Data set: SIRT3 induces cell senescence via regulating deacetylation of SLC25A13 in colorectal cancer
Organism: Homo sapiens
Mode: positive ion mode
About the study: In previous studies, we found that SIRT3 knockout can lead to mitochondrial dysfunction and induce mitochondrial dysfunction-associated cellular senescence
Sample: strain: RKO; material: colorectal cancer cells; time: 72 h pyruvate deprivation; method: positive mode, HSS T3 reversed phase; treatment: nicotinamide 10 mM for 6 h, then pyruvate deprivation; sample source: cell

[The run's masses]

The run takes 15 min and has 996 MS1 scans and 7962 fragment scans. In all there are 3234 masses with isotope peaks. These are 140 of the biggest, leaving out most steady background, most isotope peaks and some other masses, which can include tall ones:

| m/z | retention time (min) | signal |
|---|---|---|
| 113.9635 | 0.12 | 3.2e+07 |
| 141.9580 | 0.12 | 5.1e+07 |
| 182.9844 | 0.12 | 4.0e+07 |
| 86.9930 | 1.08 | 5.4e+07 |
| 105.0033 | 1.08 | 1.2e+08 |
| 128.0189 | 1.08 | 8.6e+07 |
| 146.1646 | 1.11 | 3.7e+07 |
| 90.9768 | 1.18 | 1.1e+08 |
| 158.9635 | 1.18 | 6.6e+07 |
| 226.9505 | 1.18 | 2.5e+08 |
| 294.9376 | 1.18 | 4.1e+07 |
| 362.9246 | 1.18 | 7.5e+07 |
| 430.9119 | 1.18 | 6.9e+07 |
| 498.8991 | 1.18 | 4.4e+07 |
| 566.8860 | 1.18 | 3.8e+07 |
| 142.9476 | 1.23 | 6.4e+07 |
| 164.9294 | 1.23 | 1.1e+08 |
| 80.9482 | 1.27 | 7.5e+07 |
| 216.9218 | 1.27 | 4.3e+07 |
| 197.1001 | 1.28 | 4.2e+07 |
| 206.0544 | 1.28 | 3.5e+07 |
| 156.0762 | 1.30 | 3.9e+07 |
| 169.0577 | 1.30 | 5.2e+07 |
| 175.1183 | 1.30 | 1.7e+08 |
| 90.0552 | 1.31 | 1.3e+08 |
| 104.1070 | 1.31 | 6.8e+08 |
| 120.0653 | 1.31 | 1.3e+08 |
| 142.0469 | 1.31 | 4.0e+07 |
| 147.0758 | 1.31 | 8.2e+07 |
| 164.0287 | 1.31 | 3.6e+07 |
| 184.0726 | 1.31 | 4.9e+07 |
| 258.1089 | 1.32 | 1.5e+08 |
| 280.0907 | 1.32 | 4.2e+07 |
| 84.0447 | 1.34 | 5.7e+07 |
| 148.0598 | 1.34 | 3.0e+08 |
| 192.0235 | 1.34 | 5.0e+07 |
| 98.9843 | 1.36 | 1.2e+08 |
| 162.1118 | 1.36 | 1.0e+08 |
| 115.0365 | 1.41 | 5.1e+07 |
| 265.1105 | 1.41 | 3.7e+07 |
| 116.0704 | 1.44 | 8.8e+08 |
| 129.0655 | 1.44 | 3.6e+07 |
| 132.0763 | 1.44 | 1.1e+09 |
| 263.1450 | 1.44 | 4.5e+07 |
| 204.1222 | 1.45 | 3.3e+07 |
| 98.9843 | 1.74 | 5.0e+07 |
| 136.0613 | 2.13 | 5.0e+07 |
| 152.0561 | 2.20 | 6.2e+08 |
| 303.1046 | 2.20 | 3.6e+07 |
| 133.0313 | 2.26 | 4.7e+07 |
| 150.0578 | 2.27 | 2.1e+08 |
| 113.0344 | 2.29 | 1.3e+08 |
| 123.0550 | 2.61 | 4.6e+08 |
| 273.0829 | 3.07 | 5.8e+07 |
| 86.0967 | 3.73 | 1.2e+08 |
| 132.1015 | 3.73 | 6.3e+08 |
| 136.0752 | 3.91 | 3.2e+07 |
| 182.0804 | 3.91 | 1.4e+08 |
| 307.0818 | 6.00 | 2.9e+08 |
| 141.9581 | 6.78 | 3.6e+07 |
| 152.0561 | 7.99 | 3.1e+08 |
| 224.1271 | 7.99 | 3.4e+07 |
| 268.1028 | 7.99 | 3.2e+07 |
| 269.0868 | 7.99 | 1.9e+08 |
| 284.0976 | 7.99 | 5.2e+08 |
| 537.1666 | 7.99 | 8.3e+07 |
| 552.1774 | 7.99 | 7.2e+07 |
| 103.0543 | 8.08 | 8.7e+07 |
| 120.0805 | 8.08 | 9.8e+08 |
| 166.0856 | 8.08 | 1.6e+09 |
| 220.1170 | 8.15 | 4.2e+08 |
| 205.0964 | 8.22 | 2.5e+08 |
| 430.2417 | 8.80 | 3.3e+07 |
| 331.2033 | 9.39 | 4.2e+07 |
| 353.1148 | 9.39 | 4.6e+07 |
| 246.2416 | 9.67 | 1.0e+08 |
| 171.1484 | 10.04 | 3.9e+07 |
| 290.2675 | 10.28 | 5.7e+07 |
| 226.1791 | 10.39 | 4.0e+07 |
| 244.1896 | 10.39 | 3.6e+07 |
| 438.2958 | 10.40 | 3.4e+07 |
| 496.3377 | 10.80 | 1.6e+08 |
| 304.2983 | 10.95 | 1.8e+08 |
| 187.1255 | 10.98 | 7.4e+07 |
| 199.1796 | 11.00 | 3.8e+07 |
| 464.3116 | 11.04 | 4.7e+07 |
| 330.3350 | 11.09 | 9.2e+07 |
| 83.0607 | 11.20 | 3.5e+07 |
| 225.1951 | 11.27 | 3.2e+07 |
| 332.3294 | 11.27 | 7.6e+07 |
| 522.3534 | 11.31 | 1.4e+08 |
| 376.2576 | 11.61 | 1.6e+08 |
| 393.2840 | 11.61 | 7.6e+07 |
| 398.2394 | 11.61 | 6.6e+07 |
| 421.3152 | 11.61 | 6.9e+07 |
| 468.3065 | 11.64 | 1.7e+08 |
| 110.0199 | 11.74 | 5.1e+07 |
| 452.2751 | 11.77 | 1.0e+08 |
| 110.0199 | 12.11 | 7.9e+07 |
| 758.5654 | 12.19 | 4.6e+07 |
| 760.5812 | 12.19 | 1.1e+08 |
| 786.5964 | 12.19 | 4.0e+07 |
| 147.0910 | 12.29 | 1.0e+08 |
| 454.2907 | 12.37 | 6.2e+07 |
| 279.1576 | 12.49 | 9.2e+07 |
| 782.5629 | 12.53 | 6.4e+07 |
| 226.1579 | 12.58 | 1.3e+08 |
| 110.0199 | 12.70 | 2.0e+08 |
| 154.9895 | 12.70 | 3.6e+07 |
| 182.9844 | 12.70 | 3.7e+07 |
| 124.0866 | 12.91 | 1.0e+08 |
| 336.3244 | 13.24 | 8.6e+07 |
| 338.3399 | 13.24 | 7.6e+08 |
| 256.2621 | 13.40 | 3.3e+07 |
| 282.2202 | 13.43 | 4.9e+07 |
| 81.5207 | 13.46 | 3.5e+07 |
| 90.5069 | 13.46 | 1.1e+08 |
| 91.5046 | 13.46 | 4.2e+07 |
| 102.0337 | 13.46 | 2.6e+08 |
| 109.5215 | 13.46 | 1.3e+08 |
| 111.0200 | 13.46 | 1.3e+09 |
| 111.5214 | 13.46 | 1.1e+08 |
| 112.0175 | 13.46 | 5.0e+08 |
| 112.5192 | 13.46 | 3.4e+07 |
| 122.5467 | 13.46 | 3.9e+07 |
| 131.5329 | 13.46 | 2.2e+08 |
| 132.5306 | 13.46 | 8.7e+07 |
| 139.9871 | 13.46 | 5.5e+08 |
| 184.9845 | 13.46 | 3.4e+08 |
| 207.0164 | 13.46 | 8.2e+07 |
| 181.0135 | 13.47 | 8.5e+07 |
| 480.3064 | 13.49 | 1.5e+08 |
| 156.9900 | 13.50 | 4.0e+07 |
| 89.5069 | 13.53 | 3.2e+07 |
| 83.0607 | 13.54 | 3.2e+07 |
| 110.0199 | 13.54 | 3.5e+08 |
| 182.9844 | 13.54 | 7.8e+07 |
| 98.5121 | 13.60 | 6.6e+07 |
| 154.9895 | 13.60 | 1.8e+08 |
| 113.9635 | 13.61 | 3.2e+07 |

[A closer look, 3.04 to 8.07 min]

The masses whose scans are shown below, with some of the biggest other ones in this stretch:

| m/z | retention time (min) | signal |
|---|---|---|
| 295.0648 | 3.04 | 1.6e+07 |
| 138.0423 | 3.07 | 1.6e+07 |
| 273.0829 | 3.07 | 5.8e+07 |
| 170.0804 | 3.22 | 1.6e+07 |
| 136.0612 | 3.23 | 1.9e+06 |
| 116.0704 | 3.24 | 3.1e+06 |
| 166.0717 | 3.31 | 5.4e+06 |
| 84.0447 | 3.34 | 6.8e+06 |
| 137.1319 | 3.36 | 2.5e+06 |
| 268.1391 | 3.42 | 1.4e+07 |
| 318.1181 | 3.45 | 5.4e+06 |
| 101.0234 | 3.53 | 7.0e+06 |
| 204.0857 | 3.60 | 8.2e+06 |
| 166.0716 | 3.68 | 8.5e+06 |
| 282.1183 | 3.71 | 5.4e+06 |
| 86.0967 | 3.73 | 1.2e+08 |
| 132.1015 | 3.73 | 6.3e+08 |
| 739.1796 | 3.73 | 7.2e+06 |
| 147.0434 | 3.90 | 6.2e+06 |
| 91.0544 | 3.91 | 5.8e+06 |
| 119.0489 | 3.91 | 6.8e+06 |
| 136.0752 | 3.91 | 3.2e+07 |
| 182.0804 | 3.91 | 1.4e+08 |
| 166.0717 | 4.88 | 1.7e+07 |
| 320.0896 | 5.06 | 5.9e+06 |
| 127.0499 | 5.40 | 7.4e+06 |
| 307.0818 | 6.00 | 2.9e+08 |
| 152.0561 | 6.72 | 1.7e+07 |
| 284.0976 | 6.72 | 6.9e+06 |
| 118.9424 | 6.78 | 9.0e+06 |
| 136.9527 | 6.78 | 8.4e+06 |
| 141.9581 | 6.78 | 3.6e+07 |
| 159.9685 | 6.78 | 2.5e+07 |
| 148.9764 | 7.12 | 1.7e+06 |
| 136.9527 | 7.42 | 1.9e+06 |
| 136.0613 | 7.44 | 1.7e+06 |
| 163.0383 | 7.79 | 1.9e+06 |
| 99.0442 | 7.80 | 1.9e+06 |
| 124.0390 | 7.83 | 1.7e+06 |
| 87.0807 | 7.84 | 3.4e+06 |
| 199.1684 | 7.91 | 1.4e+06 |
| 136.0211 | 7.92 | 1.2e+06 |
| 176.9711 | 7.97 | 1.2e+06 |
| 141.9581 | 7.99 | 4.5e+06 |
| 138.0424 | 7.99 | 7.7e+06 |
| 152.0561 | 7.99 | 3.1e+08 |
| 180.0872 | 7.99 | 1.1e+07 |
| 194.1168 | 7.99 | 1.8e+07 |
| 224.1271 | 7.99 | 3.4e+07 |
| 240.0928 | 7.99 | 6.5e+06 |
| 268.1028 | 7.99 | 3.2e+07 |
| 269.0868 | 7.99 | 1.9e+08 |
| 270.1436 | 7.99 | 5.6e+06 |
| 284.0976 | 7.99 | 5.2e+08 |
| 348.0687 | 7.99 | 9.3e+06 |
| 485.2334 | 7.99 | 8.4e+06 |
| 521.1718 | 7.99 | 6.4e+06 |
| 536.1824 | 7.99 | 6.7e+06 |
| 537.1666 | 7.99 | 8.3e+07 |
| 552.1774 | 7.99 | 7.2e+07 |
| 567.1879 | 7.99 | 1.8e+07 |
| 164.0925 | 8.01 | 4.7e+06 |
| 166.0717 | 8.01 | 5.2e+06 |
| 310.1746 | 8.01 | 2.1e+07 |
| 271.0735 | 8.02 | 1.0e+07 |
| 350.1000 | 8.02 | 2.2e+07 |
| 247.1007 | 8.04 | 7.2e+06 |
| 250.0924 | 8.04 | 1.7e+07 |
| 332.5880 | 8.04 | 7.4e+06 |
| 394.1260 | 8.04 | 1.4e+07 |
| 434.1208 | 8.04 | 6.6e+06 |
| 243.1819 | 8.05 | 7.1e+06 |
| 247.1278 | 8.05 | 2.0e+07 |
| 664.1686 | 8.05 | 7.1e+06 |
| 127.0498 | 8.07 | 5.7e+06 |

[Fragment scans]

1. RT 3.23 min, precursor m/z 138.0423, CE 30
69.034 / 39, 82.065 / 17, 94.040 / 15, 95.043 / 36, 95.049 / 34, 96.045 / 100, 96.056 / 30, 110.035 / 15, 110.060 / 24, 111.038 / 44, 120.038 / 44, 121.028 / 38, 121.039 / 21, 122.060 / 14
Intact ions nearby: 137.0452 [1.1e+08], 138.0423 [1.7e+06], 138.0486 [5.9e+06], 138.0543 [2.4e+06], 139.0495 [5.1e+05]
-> By mass alone: 110.035 C4H4N3O+, 96.045 C5H6NO+, 94.040 C4H4N3+, 69.034 C4H5O+. The spectrum may be mixed.

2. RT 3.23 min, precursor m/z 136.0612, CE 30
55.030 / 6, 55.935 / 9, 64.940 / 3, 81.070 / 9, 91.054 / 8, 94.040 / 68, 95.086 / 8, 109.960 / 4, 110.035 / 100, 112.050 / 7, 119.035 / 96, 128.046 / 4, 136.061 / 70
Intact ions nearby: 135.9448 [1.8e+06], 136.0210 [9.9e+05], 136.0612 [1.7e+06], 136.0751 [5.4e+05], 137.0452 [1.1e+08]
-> Ion formula C5H6N5+; adduct and structure open. A better scan would help confirm this. Estimated probability 0.98. The spectrum may be mixed.
Fragment ions:
136.061 = C5H6N5+ (precursor)
119.035 = C5H3N4+ (NH3 lost)
94.040 = C4H4N3+ (CH2N2 lost)
55.030 = C2H3N2+ (C3H3N3 lost)

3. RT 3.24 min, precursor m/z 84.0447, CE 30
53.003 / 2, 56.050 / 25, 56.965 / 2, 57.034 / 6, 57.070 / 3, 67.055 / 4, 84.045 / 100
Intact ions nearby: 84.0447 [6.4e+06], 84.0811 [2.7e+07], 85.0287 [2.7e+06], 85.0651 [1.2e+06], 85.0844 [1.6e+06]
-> C4H6NO+; most likely C4H5NO as [M+H]+. No structure assigned. Estimated probability 0.75. The spectrum may be mixed.
Fragment ions:
84.045 = C4H6NO+ (precursor)
57.034 = C3H5O+ (HCN lost)
56.050 = C3H6N+ (CO lost)
53.003 = C3HO+ (CH5N lost)

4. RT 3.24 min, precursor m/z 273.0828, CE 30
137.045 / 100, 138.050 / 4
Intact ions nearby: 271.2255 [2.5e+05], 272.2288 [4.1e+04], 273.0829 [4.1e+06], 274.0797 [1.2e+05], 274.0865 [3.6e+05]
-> Best ion formula, uncertain: C10H9N8O2+. Estimated probability 0.81.
Fragment ions:
137.045 = C5H5N4O+ (C5H4N4O lost)

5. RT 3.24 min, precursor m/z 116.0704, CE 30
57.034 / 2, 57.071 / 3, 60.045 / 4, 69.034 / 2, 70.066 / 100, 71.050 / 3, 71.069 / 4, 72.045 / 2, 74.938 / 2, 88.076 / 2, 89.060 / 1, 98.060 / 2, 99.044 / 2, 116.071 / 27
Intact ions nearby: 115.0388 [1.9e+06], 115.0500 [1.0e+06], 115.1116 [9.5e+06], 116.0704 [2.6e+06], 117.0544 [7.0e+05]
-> Likely Proline, O=C(O)C1CCCN1 (C5H9NO2, [M+H]+). Estimated probability 0.90.
Fragment ions:
116.071 = C5H10NO2+ (precursor)
70.066 = C4H8N+ pyrrolinium (proline/pyrrolidine immonium)
60.045 = C2H6NO+ (C3H4O lost)
Candidates for C5H9NO2 [M+H]+, with the chance of each:
Proline, O=C(O)C1CCCN1 0.90
none of these 0.10

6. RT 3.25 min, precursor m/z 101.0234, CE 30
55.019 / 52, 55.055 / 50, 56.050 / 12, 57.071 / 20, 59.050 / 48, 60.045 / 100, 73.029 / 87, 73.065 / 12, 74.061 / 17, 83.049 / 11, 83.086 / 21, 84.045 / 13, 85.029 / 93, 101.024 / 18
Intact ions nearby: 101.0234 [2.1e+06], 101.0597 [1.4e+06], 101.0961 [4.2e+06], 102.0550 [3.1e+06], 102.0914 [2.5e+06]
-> Losses from the precursor: CO to 73.029, CH2O2 to 55.019. By mass alone: 85.029 C4H5O2+, 73.029 C3H5O2+. The spectrum may be mixed.

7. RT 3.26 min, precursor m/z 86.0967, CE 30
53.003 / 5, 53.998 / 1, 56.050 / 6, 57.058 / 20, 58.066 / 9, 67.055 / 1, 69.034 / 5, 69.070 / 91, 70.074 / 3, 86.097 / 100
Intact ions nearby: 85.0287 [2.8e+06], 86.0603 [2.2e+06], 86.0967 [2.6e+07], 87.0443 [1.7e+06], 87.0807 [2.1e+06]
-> Losses from the precursor: NH3 to 69.070, C2H4 to 58.066. By mass alone: 69.070 C5H9+.

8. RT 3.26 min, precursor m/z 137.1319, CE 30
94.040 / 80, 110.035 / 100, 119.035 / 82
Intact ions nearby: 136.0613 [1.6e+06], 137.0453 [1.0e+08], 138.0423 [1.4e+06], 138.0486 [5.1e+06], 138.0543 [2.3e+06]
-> Best ion formula, uncertain: C10H17+. This spectrum alone may not be enough to confirm it. The spectrum may be mixed.

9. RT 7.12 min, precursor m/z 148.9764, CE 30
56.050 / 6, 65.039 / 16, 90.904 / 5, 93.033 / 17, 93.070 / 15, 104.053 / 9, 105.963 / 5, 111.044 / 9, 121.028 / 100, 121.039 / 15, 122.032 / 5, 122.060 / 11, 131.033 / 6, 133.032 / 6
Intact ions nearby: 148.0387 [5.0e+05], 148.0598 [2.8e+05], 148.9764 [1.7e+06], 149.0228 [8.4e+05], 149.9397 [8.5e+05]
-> No confident match or formula.

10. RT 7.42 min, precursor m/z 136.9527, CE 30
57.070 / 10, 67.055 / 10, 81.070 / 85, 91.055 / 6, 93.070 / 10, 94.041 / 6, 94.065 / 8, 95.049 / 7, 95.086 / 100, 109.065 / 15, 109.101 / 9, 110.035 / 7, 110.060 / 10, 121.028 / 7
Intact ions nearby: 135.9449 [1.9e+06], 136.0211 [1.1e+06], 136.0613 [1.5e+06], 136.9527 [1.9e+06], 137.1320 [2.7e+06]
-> Not annotated. The spectrum may be mixed.

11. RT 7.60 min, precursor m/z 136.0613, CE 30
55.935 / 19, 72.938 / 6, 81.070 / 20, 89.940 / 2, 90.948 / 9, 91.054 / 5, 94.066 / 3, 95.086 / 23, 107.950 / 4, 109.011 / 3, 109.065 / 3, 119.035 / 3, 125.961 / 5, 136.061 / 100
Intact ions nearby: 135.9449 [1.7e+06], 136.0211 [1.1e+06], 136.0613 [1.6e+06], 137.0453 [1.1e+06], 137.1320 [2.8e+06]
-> Best ion formula, uncertain: C5H6N5+. The spectrum may be mixed.

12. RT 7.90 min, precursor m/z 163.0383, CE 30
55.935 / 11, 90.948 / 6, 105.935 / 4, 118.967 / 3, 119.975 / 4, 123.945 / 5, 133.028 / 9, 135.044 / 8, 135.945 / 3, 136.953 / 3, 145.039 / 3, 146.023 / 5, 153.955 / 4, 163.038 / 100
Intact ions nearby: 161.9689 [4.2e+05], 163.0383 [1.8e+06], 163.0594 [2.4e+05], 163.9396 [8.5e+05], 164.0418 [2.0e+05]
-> Ion formula C9H7O3+; adduct and structure open.

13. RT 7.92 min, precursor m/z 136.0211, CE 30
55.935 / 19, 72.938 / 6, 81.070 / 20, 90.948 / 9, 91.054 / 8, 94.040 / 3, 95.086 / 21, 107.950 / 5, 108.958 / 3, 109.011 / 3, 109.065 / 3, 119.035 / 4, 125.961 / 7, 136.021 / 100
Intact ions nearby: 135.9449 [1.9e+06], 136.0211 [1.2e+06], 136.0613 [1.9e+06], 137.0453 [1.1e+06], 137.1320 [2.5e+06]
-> Best ion formula, uncertain: C7H6NS+. This spectrum alone may not be enough to confirm it. The spectrum may be mixed.

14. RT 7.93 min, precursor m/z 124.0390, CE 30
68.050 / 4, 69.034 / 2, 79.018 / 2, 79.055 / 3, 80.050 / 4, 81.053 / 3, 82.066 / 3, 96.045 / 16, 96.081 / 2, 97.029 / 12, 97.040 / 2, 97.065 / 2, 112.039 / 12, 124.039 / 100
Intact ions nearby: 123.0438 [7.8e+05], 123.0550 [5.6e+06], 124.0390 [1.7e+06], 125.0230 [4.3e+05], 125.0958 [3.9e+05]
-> Best ion formula, uncertain: C6H6NO2+. Estimated probability 0.61.
Fragment ions:
124.039 = C6H6NO2+ (precursor)
97.029 = C5H5O2+ (HCN lost)
96.045 = C5H6NO+ (CO lost)
80.050 = C5H6N+ (CO2 lost)
79.018 = C5H3O+ (CH3NO lost)
69.034 = C4H5O+ (C2HNO lost)
68.050 = C4H6N+ (C2O2 lost)

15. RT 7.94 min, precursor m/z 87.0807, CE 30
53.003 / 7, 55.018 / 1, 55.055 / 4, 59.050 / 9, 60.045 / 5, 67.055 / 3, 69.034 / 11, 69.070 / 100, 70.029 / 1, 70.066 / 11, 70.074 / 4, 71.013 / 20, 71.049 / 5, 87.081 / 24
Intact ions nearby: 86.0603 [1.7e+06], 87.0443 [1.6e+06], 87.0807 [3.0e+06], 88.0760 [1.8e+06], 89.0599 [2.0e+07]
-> Losses from the precursor: H2O to 69.070. By mass alone: 71.049 C4H7O+, 69.070 C5H9+.

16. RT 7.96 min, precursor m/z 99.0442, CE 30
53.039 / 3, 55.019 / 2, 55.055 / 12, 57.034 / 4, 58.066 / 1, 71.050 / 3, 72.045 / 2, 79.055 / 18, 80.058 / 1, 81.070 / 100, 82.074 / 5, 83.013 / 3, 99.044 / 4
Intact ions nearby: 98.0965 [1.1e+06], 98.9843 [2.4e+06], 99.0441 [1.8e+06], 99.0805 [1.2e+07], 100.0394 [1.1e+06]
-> C5H7O2+; most likely C5H6O2 as [M+H]+. No structure assigned. Some main peaks are unassigned, so the spectrum may be mixed. The spectrum may be mixed.

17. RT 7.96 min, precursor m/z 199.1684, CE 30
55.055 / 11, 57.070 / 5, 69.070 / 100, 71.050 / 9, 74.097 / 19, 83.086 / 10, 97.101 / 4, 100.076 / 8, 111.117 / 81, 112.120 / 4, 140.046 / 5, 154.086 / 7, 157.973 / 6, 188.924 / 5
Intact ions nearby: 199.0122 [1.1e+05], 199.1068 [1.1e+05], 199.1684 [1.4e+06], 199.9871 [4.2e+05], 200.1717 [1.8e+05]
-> C12H23O2+; most likely C12H22O2 as [M+H]+. No structure assigned. Estimated probability 0.88.
Fragment ions:
111.117 = C8H15+ (C4H8O2 lost)
83.086 = C6H11+ (C6H12O2 lost)
71.050 = C4H7O+ (C8H16O lost)
69.070 = C5H9+ (C7H14O2 lost)
57.070 = C4H9+ (C8H14O2 lost)
55.055 = C4H7+ (C8H16O2 lost)

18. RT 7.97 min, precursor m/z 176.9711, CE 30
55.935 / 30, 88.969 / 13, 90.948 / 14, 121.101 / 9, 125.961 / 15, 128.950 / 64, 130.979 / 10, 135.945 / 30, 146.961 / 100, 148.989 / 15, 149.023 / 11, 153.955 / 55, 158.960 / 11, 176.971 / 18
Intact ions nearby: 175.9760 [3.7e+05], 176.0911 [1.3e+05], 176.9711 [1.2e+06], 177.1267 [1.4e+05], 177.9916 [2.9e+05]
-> Likely inorganic or metal-containing ion. Estimated probability 0.80.

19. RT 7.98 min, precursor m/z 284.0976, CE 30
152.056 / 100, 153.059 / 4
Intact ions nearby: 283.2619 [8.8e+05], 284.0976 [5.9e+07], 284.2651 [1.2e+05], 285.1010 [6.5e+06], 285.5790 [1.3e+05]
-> [M+H]+ of C10H13N5O5; a weak lead is Guanosine, Nc1nc2c(ncn2C2OC(CO)C(O)C2O)c(=O)[nH]1 or something close to it. Estimated probability 0.51. Likely class: Purine nucleosides.
Fragment ions:
152.056 = C5H6N5O+ (C5H8O4 lost)
Candidates for C10H13N5O5 [M+H]+, with the chance of each:
Guanosine, Nc1nc2c(ncn2C2OC(CO)C(O)C2O)c(=O)[nH]1 0.12
Nc1c2ncn(C3OC(CO)C(O)C3O)c2nc[n+]1[O-] 0.05
Crotonoside, Nc1nc(O)nc2c1ncn2C1OC(CO)C(O)C1O 0.03
none of these 0.80

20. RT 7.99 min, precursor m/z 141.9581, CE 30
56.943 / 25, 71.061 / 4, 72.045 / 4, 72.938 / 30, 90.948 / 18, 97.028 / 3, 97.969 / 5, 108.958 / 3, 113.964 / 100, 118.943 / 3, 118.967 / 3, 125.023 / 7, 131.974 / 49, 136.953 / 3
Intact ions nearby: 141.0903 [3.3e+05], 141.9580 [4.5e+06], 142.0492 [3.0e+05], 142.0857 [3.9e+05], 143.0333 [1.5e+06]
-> Likely inorganic or metal-containing ion. Estimated probability 0.80.

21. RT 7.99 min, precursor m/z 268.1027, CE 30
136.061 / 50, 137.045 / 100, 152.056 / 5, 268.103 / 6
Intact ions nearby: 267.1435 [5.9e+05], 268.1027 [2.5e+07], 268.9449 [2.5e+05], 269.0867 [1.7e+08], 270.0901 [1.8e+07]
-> Likely Adenosine, Nc1ncnc2c1ncn2C1OC(CO)C(O)C1O (C10H13N5O4, [M+H]+). Estimated probability 0.86. Likely class: Purine nucleosides.
Fragment ions:
268.103 = C10H14N5O4+ (precursor)
152.056 = C5H6N5O+ (C5H8O3 lost)
137.045 = C5H5N4O+ (C5H9NO3 lost)
136.061 = C5H6N5+ protonated adenine
Candidates for C10H13N5O4 [M+H]+, with the chance of each:
Adenosine, Nc1ncnc2c1ncn2C1OC(CO)C(O)C1O 0.86
none of these 0.14

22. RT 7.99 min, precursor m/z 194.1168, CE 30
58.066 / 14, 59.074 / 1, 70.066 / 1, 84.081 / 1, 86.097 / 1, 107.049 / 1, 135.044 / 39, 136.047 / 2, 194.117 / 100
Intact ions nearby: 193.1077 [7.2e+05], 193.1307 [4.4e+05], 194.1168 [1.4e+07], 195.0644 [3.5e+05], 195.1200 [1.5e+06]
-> [M]+ of C11H16NO2; a weak lead is (4-carboxyphenyl)methyl-trimethylazanium, C[N+](C)(C)Cc1ccc(C(=O)O)cc1 or something close to it. Estimated probability 0.52.
Fragment ions:
194.117 = C11H16NO2+ (precursor)
135.044 = C8H7O2+ (C3H9N lost)
58.066 = C3H8N+ (C8H8O2 lost)
Candidates for C11H16NO2 [M]+, with the chance of each:
(4-carboxyphenyl)methyl-trimethylazanium, C[N+](C)(C)Cc1ccc(C(=O)O)cc1 0.48
(3-carboxyphenyl)methyl-trimethylazanium, C[N+](C)(C)Cc1cccc(C(=O)O)c1 0.06
none of these 0.46

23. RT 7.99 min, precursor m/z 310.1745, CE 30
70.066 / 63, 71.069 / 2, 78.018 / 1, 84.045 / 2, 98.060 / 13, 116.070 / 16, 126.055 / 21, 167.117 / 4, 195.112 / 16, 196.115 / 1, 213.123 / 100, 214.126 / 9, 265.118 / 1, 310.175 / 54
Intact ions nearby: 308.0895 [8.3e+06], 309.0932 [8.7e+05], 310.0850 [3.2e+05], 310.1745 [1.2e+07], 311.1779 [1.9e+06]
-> [M+H]+ of C15H23N3O4; probably Pro-Pro-Pro, O=C(O)C1CCCN1C(=O)C1CCCN1C(=O)C1CCCN1 or a near isomer. Estimated probability 0.79. Likely class: Polypeptides.
Fragment ions:
310.175 = C15H24N3O4+ (precursor)
213.123 = C10H17N2O3+ (C5H7NO lost)
195.112 = C10H15N2O2+ (C5H9NO2 lost)
167.117 = C9H15N2O+ (C6H9NO3 lost)
126.055 = C6H8NO2+ (C9H16N2O2 lost)
116.070 = C5H10NO2+ (C10H14N2O2 lost)
98.060 = C5H8NO+
70.066 = C4H8N+

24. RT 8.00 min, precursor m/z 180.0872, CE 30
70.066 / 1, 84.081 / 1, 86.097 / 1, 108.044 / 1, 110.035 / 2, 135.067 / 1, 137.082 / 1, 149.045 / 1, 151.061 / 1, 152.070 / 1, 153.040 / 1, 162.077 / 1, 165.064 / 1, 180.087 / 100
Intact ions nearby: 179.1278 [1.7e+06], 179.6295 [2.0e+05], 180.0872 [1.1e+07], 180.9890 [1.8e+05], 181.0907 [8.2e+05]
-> C7H10N5O+; most likely C7H9N5O as [M+H]+. No structure assigned. Estimated probability 0.87.
Fragment ions:
180.087 = C7H10N5O+ (precursor)
165.064 = C6H7N5O+•
162.077 = C7H8N5+ (H2O lost)
152.070 = C6H8N4O+•
151.061 = C6H7N4O+ (CH3N lost)
149.045 = C6H5N4O+ (CH5N lost)
137.082 = C6H9N4+ (HNCO lost)
135.067 = C6H7N4+ (CH3NO lost)
110.035 = C4H4N3O+ (C3H6N2 lost)
84.081 = C5H10N+ (C2N4O lost)
70.066 = C4H8N+ (C3H2N4O lost)
Candidates for C7H9N5O [M+H]+, with the chance of each:
CN(C)c1nc2nc[nH]c2c(=O)[nH]1 0.48
3-methyl-2-(methylamino)-7H-purin-6-one, CNc1nc(=O)c2[nH]cnc2n1C 0.04
none of these 0.48

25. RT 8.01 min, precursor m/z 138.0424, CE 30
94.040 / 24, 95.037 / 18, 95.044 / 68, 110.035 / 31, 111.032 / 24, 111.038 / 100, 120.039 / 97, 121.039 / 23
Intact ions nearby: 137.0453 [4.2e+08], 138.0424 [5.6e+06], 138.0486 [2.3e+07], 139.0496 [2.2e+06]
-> By mass alone: 110.035 C4H4N3O+, 94.040 C4H4N3+. The spectrum may be mixed.

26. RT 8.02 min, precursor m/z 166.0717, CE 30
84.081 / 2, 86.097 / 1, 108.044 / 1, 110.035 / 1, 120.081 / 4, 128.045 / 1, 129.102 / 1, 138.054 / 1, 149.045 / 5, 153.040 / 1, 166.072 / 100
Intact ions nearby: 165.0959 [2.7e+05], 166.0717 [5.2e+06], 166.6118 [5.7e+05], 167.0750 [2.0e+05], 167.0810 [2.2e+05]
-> [M+H]+ of C6H7N5O; a weak lead is 1-Methylguanine, Cn1c(N)nc2nc[nH]c2c1=O or something close to it.

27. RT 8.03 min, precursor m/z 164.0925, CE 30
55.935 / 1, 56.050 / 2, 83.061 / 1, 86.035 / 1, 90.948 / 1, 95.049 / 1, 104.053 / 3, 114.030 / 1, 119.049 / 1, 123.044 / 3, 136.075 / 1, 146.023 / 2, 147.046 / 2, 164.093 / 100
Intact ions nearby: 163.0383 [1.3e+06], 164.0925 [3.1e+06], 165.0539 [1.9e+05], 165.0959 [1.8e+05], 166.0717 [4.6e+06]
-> By mass alone: 136.075 C8H10NO+, 83.061 C4H7N2+. Possible markers: 136.075 (tyrosine immonium).

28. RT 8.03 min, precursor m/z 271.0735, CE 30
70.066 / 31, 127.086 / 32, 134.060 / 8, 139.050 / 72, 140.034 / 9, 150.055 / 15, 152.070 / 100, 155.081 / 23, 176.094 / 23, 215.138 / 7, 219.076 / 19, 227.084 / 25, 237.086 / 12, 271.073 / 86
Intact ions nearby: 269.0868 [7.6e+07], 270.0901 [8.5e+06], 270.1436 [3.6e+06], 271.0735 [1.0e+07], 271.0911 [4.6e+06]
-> C11H15N2O4S+; most likely C11H14N2O4S as [M+H]+. No structure assigned. A better scan would help confirm this. Estimated probability 0.73.
Fragment ions:
271.073 = C11H15N2O4S+ (precursor)
237.086 = C11H13N2O4+ (H2S lost)
227.084 = C10H15N2O2S+ (CO2 lost)
219.076 = C11H11N2O3+
176.094 = C10H12N2O+•
155.081 = C7H11N2O2+ (C4H4O2S lost)
152.070 = C8H10NO2+ (C3H5NO2S lost)
150.055 = C8H8NO2+ (C3H7NO2S lost)
140.034 = C6H6NO3+ (C5H9NOS lost)
139.050 = C6H7N2O2+ (C5H8O2S lost)
134.060 = C8H8NO+ (C3H7NO3S lost)
127.086 = C6H11N2O+ (C5H4O3S lost)
70.066 = C4H8N+
Candidates for C11H14N2O4S [M+H]+, with the chance of each:
Cc1ncc(CO)c(C2NC(C(=O)O)CS2)c1O 0.17
Cc1ncc(CO)c(C=NC(CS)C(=O)O)c1O (in silico) 0.03
none of these 0.80

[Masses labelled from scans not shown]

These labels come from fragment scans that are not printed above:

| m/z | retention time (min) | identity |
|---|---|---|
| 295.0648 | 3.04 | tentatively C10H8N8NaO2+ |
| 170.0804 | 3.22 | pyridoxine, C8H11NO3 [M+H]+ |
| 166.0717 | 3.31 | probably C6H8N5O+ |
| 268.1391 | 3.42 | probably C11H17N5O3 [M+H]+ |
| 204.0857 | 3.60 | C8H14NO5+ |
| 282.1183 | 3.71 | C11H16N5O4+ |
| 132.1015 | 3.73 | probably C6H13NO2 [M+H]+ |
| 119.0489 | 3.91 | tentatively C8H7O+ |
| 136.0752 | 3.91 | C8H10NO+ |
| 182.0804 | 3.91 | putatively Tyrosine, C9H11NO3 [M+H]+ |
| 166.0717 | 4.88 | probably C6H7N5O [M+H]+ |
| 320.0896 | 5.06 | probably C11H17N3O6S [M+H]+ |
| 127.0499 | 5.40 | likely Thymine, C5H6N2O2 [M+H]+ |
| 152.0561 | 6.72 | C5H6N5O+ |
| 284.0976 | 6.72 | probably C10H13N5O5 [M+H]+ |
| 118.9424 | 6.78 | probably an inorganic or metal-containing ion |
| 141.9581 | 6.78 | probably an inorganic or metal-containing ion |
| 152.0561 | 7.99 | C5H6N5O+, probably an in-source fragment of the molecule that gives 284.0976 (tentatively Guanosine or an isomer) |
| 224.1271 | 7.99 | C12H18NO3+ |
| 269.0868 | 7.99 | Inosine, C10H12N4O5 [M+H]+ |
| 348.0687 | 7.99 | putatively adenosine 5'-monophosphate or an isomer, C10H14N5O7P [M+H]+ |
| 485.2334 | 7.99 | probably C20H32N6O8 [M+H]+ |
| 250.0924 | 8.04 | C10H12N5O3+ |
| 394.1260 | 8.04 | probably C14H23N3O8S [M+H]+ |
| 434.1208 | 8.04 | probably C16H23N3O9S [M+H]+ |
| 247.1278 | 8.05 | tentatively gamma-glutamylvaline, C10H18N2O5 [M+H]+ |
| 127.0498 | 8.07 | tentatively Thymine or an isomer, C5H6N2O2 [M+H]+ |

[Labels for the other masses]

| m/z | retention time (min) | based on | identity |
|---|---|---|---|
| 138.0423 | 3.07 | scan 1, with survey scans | probably an isotope peak of 137.0452 |
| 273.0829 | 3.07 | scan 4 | tentatively C10H9N8O2+ |
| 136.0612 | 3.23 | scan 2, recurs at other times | probably C5H6N5+ (the spectrum may be mixed) (perhaps background, or a peak's tail) |
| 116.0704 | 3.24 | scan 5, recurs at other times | likely Proline, C5H9NO2 [M+H]+ (perhaps background, or a peak's tail) |
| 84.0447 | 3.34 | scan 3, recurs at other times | probably C4H5NO [M+H]+ (the spectrum may be mixed) (perhaps background, or a peak's tail) |
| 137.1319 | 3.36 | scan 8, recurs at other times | tentatively C10H17+ (the spectrum may be mixed) (perhaps background, or a peak's tail) |
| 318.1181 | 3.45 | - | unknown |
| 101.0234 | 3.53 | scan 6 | unknown |
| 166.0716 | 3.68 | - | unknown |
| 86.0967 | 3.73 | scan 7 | unknown |
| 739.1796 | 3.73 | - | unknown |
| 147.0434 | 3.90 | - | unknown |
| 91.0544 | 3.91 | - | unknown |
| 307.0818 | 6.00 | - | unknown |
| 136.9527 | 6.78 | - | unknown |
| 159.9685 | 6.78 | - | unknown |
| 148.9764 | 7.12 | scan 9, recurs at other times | unknown (perhaps background, or a peak's tail) |
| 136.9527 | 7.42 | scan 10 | unknown |
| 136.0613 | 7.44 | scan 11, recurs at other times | tentatively C5H6N5+ (the spectrum may be mixed) (perhaps background, or a peak's tail) |
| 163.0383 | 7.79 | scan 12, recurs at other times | probably C9H7O3+ (perhaps background, or a peak's tail) |
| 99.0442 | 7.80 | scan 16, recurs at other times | probably C5H6O2 [M+H]+ (the spectrum may be mixed) (perhaps background, or a peak's tail) |
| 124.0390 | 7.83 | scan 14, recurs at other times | tentatively C6H6NO2+ (perhaps background, or a peak's tail) |
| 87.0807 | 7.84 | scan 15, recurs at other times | unknown (perhaps background, or a peak's tail) |
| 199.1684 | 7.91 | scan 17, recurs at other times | probably C12H22O2 [M+H]+ (perhaps background, or a peak's tail) |
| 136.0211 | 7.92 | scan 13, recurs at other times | tentatively C7H6NS+ (the spectrum may be mixed) (perhaps background, or a peak's tail) |
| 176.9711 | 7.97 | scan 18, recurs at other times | probably an inorganic or metal-containing ion (perhaps background, or a peak's tail) |
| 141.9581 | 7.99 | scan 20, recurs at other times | probably an inorganic or metal-containing ion (perhaps background, or a peak's tail) |
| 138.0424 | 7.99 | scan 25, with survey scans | probably an isotope peak of 137.0453 |
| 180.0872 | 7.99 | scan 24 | probably C7H9N5O [M+H]+ |
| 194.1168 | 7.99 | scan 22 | tentatively (4-carboxyphenyl)methyl-trimethylazanium or an isomer, C11H16NO2 [M]+, usually a lab contaminant |
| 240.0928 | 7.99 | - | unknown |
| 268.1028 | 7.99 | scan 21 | likely Adenosine, C10H13N5O4 [M+H]+ |
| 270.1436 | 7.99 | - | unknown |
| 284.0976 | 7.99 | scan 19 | tentatively Guanosine or an isomer, C10H13N5O5 [M+H]+ |
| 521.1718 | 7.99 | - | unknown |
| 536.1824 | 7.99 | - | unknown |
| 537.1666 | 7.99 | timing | probably [2M+H]+ of the molecule that gives 269.0868 (Inosine) |
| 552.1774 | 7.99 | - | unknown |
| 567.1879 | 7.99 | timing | probably [2M+H]+ of the molecule that gives 284.0976 (tentatively Guanosine or an isomer) |
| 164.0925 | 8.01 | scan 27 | unknown |
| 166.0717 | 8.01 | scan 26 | tentatively 1-Methylguanine or an isomer, C6H7N5O [M+H]+ |
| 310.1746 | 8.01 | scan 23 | likely Pro-Pro-Pro or an isomer, C15H23N3O4 [M+H]+ |
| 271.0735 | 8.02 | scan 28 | probably C11H14N2O4S [M+H]+ |
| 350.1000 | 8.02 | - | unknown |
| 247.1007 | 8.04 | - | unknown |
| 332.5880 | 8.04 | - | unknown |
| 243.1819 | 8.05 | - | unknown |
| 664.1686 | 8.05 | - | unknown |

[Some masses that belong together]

- At 7.99 min, 2 masses probably come from one molecule, Inosine (C10H12N4O5): 269.0868 [M+H]+ and 537.1666 [2M+H]+.
- At 7.99 min, 3 masses probably come from one molecule, tentatively Guanosine or an isomer (C10H13N5O5): 284.0976 [M+H]+, 567.1879 [2M+H]+ and 152.0561 fragment.